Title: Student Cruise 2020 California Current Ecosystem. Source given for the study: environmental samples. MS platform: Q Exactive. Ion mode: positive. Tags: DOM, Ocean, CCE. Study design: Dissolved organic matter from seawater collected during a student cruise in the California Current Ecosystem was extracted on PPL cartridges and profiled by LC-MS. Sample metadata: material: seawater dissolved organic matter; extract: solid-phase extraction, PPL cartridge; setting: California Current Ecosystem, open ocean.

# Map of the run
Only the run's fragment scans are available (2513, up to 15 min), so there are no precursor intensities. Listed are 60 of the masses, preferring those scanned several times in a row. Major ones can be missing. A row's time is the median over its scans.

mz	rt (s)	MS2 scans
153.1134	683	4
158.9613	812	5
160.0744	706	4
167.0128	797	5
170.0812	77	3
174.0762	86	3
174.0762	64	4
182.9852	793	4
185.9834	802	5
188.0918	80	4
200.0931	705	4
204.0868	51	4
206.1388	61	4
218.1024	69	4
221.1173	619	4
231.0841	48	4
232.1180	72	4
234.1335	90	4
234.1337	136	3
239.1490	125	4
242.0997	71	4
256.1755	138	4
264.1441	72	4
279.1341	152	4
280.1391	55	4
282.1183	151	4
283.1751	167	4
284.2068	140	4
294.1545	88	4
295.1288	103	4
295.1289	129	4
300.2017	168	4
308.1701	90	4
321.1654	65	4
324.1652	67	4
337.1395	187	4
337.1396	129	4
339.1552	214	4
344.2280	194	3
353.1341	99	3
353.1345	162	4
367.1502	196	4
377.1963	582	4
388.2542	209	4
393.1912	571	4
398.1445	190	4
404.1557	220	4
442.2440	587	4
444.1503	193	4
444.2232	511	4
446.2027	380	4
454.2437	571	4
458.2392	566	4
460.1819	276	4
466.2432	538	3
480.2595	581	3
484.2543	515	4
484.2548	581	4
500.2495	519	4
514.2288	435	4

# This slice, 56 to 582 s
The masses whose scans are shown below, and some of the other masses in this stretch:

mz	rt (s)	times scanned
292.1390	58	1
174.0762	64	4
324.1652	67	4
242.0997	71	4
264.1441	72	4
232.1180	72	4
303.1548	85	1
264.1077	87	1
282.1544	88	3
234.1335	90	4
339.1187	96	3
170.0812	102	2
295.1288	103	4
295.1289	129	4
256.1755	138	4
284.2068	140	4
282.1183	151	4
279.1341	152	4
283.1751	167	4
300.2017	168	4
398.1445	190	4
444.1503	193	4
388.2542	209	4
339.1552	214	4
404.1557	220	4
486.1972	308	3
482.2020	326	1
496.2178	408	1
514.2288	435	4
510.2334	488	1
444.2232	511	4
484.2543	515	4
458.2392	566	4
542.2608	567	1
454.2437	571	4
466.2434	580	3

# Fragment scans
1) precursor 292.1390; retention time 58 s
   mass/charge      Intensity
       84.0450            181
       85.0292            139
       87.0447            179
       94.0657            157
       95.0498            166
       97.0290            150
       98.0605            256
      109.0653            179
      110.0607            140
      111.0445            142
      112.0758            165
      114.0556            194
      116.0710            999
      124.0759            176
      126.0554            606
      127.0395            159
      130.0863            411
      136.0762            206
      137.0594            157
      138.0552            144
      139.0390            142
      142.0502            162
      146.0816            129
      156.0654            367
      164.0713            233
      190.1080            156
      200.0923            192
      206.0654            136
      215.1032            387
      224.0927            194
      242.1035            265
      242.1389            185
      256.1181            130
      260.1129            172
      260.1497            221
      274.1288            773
Ion formula C12H22NO7+; adduct and structure open.
Peaks:
- 84.0450 C4H6NO+
- 85.0292 C4H5O2+
- 87.0447 C4H7O2+
- 94.0657 C6H8N+
- 95.0498 C6H7O+
- 97.0290 C5H5O2+
- 98.0605 C5H8NO+
- 109.0653 C7H9O+
- 110.0607 C6H8NO+
- 111.0445 C6H7O2+
- 112.0758 C6H10NO+
- 114.0556 C5H8NO2+
- 116.0710 C5H10NO2+
- 124.0759 C7H10NO+
- 126.0554 C6H8NO2+
- 127.0395 C6H7O3+
- 130.0863 C6H12NO2+
- 136.0762 C8H10NO+
- 137.0594 C8H9O2+
- 138.0552 C7H8NO2+
- 139.0390 C7H7O3+
- 142.0502 C6H8NO3+
- 146.0816 C6H12NO3+
- 156.0654 C7H10NO3+
- 164.0713 C9H10NO2+
- 190.1080 C8H16NO4+
- 200.0923 C9H14NO4+
- 224.0927 C11H14NO4+
- 242.1035 C11H16NO5+
- 256.1181 C12H18NO5+
- 260.1129 C11H18NO6+
- 274.1288 C12H20NO6+

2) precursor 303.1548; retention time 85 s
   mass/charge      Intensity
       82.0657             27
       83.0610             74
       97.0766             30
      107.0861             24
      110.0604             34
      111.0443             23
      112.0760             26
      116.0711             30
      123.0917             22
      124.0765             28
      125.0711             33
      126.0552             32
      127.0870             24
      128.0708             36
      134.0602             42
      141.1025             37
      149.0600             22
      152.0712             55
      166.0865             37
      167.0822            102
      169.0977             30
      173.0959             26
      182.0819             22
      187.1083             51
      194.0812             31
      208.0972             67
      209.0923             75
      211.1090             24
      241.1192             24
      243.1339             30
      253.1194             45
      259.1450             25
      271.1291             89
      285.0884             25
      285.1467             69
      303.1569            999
Best ion formula, uncertain: C13H23N2O6+.
Peaks:
- 82.0657 C5H8N+
- 83.0610 C4H7N2+
- 97.0766 C5H9N2+
- 107.0861 C8H11+
- 110.0604 C6H8NO+
- 111.0443 C6H7O2+
- 112.0760 C6H10NO+
- 116.0711 C5H10NO2+
- 123.0917 C7H11N2+
- 124.0765 C7H10NO+
- 125.0711 C6H9N2O+
- 126.0552 C6H8NO2+
- 127.0870 C6H11N2O+
- 128.0708 C6H10NO2+
- 134.0602 C8H8NO+
- 141.1025 C7H13N2O+
- 149.0600 C9H9O2+
- 152.0712 C8H10NO2+
- 166.0865 C9H12NO2+
- 167.0822 C8H11N2O2+
- 169.0977 C8H13N2O2+
- 173.0959 C12H13O+
- 182.0819 C9H12NO3+
- 187.1083 C8H15N2O3+
- 194.0812 C10H12NO3+
- 208.0972 C11H14NO3+
- 209.0923 C10H13N2O3+
- 211.1090 C10H15N2O3+
- 241.1192 C11H17N2O4+
- 243.1339 C11H19N2O4+
- 253.1194 C12H17N2O4+
- 271.1291 C12H19N2O5+
- 303.1569 C13H23N2O6+ (precursor)

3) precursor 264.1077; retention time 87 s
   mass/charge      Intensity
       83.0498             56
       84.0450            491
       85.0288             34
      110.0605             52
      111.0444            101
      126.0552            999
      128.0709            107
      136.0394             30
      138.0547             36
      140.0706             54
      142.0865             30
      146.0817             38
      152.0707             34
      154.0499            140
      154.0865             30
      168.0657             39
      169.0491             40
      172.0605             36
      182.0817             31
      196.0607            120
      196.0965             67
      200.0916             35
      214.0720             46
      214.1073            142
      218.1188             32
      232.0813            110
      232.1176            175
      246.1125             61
Ion C10H18NO7+, likely [M+H]+ of C10H17NO7; structure open.
Peaks:
- 83.0498 C5H7O+
- 84.0450 C4H6NO+
- 110.0605 C6H8NO+
- 111.0444 C6H7O2+
- 126.0552 C6H8NO2+
- 128.0709 C6H10NO2+
- 140.0706 C7H10NO2+
- 154.0499 C7H8NO3+
- 196.0607 C9H10NO4+
- 214.0720 C9H12NO5+

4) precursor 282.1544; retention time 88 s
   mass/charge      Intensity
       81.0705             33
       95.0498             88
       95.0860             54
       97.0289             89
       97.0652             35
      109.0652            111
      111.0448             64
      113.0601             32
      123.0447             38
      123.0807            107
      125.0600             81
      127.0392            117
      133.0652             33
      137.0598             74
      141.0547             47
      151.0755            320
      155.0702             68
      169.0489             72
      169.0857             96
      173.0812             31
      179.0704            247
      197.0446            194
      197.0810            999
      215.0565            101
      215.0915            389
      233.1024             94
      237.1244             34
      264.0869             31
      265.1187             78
Best ion formula, uncertain: C11H24NO7+.
Peaks:
- 95.0498 C6H7O+
- 95.0860 C7H11+
- 97.0289 C5H5O2+
- 109.0652 C7H9O+
- 111.0448 C6H7O2+
- 123.0807 C8H11O+
- 125.0600 C7H9O2+
- 127.0392 C6H7O3+
- 137.0598 C8H9O2+
- 141.0547 C7H9O3+
- 151.0755 C9H11O2+
- 155.0702 C8H11O3+
- 169.0857 C9H13O3+
- 179.0704 C10H11O3+
- 197.0810 C10H13O4+
- 215.0915 C10H15O5+
- 233.1024 C10H17O6+

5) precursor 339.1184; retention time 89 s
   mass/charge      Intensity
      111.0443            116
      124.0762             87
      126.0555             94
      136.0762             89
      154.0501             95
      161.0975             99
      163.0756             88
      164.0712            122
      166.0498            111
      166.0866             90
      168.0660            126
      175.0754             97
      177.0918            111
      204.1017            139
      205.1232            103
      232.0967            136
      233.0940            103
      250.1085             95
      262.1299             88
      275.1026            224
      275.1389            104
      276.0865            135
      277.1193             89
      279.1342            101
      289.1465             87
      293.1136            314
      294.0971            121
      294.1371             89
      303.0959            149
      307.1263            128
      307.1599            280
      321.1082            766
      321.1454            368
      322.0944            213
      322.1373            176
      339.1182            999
Ion formula C15H19N2O7+; adduct and structure open.
Peaks:
- 111.0443 C6H7O2+
- 124.0762 C7H10NO+
- 126.0555 C6H8NO2+
- 136.0762 C8H10NO+
- 154.0501 C7H8NO3+
- 161.0975 C11H13O+
- 163.0756 C10H11O2+
- 164.0712 C9H10NO2+
- 166.0498 C8H8NO3+
- 166.0866 C9H12NO2+
- 168.0660 C8H10NO3+
- 175.0754 C11H11O2+
- 177.0918 C11H13O2+
- 204.1017 C12H14NO2+
- 205.1232 C13H17O2+
- 232.0967 C13H14NO3+
- 250.1085 C13H16NO4+
- 275.1026 C14H15N2O4+
- 277.1193 C14H17N2O4+
- 293.1136 C14H17N2O5+
- 294.0971 C14H16NO6+
- 321.1082 C15H17N2O6+
- 322.0944 C15H16NO7+
- 339.1182 C15H19N2O7+ (precursor)

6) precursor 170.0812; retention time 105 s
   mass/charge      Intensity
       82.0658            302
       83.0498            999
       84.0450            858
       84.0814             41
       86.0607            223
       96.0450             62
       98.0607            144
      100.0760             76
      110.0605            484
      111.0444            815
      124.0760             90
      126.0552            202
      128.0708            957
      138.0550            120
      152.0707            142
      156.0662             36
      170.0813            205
Level 3: related to the [M+H]+ ion of 2-Acetamidophenol, CC(=O)Nc1ccccc1O, with +H2O (+18.0106 Da). 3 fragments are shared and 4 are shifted. That gives C8H12NO3+. The link is tentative.
Peaks:
- 82.0658 C5H8N+
- 83.0498 C5H7O+
- 98.0607 C5H8NO+
- 100.0760 C5H10NO+
- 110.0605 C6H8NO+
- 111.0444 C6H7O2+
- 128.0708 C6H10NO2+
- 152.0707 C8H10NO2+
- 170.0813 C8H12NO3+ (precursor)

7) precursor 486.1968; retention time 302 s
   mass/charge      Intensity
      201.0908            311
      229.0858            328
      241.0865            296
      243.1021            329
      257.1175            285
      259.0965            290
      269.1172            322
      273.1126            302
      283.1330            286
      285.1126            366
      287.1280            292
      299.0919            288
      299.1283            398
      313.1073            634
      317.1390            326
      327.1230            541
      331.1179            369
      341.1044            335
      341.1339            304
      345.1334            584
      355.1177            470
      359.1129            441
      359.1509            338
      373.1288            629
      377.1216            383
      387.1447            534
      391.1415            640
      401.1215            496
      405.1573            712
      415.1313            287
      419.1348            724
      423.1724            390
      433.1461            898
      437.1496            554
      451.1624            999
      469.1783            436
Ion formula C22H32NO11+; adduct and structure open.
Peaks:
- 201.0908 C13H13O2+
- 229.0858 C14H13O3+
- 241.0865 C15H13O3+
- 243.1021 C15H15O3+
- 257.1175 C16H17O3+
- 259.0965 C15H15O4+
- 273.1126 C16H17O4+
- 287.1280 C17H19O4+
- 317.1390 C18H21O5+
- 327.1230 C19H19O5+
- 345.1334 C19H21O6+
- 355.1177 C20H19O6+
- 359.1129 C19H19O7+
- 359.1509 C20H23O6+
- 373.1288 C20H21O7+
- 387.1447 C21H23O7+
- 419.1348 C21H23O9+
- 451.1624 C22H27O10+

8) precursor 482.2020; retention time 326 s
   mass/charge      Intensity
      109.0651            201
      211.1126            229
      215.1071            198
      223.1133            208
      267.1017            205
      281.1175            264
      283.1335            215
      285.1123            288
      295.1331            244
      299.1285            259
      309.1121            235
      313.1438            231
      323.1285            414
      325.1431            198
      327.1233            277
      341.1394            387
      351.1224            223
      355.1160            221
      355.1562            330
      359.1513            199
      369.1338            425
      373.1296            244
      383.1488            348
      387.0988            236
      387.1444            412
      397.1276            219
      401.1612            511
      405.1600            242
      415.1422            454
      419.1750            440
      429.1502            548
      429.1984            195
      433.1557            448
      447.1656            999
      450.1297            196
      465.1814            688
Ion C23H32NO10+, likely [M+NH4]+ of C23H28O10; structure open.
Peaks:
- 109.0651 C7H9O+
- 211.1126 C15H15O+
- 215.1071 C14H15O2+
- 223.1133 C16H15O+
- 283.1335 C18H19O3+
- 285.1123 C17H17O4+
- 299.1285 C18H19O4+
- 313.1438 C19H21O4+
- 323.1285 C20H19O4+
- 341.1394 C20H21O5+
- 355.1562 C21H23O5+
- 359.1513 C20H23O6+
- 369.1338 C21H21O6+
- 373.1296 C20H21O7+
- 383.1488 C22H23O6+
- 387.1444 C21H23O7+
- 401.1612 C22H25O7+
- 447.1656 C23H27O9+

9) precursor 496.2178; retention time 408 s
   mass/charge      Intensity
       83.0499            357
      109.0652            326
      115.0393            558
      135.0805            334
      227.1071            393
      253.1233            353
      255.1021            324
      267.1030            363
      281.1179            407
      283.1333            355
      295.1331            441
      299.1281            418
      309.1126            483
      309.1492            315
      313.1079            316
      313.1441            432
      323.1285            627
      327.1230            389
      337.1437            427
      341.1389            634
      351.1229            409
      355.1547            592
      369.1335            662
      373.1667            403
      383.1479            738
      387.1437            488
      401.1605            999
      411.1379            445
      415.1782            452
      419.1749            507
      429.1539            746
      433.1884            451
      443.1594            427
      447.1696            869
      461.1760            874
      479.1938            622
Ion C24H34NO10+, likely [M+NH4]+ of C24H30O10; structure open.
Peaks:
- 83.0499 C5H7O+
- 109.0652 C7H9O+
- 115.0393 C5H7O3+
- 135.0805 C9H11O+
- 227.1071 C15H15O2+
- 253.1233 C17H17O2+
- 255.1021 C16H15O3+
- 267.1030 C17H15O3+
- 283.1333 C18H19O3+
- 299.1281 C18H19O4+
- 313.1441 C19H21O4+
- 337.1437 C21H21O4+
- 351.1229 C21H19O5+
- 355.1547 C21H23O5+
- 369.1335 C21H21O6+
- 373.1667 C21H25O6+
- 387.1437 C21H23O7+
- 401.1605 C22H25O7+
- 433.1884 C23H29O8+
- 479.1938 C24H31O10+

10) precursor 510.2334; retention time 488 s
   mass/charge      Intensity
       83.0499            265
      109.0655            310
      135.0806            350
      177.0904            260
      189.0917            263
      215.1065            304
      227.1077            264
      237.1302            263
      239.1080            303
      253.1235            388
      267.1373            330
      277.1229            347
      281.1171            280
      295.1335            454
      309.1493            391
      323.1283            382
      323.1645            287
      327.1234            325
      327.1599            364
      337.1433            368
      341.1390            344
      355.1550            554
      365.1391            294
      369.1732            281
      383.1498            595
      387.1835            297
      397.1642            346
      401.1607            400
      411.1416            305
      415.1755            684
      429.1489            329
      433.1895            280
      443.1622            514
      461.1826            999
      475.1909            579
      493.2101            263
Ion formula C25H36NO10+; adduct and structure open.
Peaks:
- 83.0499 C5H7O+
- 109.0655 C7H9O+
- 135.0806 C9H11O+
- 189.0917 C12H13O2+
- 215.1065 C14H15O2+
- 227.1077 C15H15O2+
- 239.1080 C16H15O2+
- 253.1235 C17H17O2+
- 277.1229 C19H17O2+
- 327.1599 C20H23O4+
- 365.1391 C22H21O5+
- 383.1498 C22H23O6+
- 401.1607 C22H25O7+
- 415.1755 C23H27O7+
- 461.1826 C24H29O9+
- 493.2101 C25H33O10+

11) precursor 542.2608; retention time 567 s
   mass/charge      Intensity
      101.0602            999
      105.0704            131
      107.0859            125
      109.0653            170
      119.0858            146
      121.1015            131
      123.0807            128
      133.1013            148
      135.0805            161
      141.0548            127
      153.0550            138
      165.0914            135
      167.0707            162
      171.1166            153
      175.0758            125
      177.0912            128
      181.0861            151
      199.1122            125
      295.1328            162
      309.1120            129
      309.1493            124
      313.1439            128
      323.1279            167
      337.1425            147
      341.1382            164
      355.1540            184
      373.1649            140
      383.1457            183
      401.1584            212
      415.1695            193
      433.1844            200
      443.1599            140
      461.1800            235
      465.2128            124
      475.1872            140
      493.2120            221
Ion C26H40NO11+, likely [M+NH4]+ of C26H36O11; structure open.
Peaks:
- 101.0602 C5H9O2+
- 105.0704 C8H9+
- 107.0859 C8H11+
- 109.0653 C7H9O+
- 119.0858 C9H11+
- 121.1015 C9H13+
- 123.0807 C8H11O+
- 133.1013 C10H13+
- 135.0805 C9H11O+
- 141.0548 C7H9O3+
- 153.0550 C8H9O3+
- 165.0914 C10H13O2+
- 167.0707 C9H11O3+
- 171.1166 C13H15+
- 175.0758 C11H11O2+
- 177.0912 C11H13O2+
- 181.0861 C10H13O3+
- 199.1122 C14H15O+
- 465.2128 C24H33O9+

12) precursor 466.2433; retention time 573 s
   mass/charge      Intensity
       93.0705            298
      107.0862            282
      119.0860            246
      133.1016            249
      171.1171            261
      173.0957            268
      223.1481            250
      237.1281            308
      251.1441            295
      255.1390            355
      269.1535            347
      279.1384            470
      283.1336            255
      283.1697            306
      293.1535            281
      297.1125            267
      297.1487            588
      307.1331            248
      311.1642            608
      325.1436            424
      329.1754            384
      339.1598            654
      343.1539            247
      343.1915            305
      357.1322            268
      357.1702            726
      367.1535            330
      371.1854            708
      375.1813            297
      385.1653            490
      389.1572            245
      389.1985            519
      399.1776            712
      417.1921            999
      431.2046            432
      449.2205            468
Ion C24H36NO8+, likely [M+NH4]+ of C24H32O8; structure open.
Peaks:
- 93.0705 C7H9+
- 107.0862 C8H11+
- 119.0860 C9H11+
- 133.1016 C10H13+
- 171.1171 C13H15+
- 173.0957 C12H13O+
- 223.1481 C17H19+
- 237.1281 C17H17O+
- 251.1441 C18H19O+
- 255.1390 C17H19O2+
- 269.1535 C18H21O2+
- 283.1697 C19H23O2+
- 329.1754 C20H25O4+
- 339.1598 C21H23O4+
- 343.1915 C21H27O4+
- 357.1702 C21H25O5+
- 371.1854 C22H27O5+
- 375.1813 C21H27O6+
- 385.1653 C22H25O6+
- 389.1985 C22H29O6+
- 417.1921 C23H29O7+

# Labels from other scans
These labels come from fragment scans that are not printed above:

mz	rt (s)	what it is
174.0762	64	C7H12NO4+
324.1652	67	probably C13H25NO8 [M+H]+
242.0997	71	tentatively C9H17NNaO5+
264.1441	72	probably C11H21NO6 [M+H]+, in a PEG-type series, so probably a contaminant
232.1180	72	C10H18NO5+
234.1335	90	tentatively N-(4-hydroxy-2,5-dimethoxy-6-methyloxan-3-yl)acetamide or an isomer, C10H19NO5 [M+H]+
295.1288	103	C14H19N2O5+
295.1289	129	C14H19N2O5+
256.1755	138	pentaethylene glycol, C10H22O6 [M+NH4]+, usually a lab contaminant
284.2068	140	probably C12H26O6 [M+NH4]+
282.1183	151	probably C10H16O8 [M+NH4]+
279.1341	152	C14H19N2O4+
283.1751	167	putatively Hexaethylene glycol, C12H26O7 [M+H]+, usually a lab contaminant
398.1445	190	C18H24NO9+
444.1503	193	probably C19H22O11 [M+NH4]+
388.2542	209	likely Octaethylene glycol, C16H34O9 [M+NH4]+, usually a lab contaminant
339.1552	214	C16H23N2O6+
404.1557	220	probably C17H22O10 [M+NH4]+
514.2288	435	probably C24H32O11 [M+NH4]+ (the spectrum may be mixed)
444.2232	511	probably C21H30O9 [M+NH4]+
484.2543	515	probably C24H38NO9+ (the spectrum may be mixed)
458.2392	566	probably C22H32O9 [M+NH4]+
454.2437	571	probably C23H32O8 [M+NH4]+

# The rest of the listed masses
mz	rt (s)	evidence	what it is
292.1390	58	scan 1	C12H22NO7+
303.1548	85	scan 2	tentatively C13H23N2O6+
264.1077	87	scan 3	probably C10H17NO7 [M+H]+
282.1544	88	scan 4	tentatively C11H24NO7+
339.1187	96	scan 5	C15H19N2O7+
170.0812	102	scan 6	C8H12NO3+
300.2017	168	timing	probably [M+NH4]+ of the molecule that gives 283.1751 (putatively Hexaethylene glycol), usually a lab contaminant
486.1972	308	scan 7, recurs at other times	C22H32NO11+ (perhaps background, or a peak's tail)
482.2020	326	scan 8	probably C23H28O10 [M+NH4]+
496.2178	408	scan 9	probably C24H30O10 [M+NH4]+
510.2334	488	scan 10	C25H36NO10+
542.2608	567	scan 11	probably C26H36O11 [M+NH4]+
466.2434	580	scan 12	probably C24H32O8 [M+NH4]+

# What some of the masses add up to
- At 167 s, 2 masses probably come from one molecule, putatively Hexaethylene glycol (C12H26O7), usually a lab contaminant: 283.1751 [M+H]+ and 300.2017 [M+NH4]+.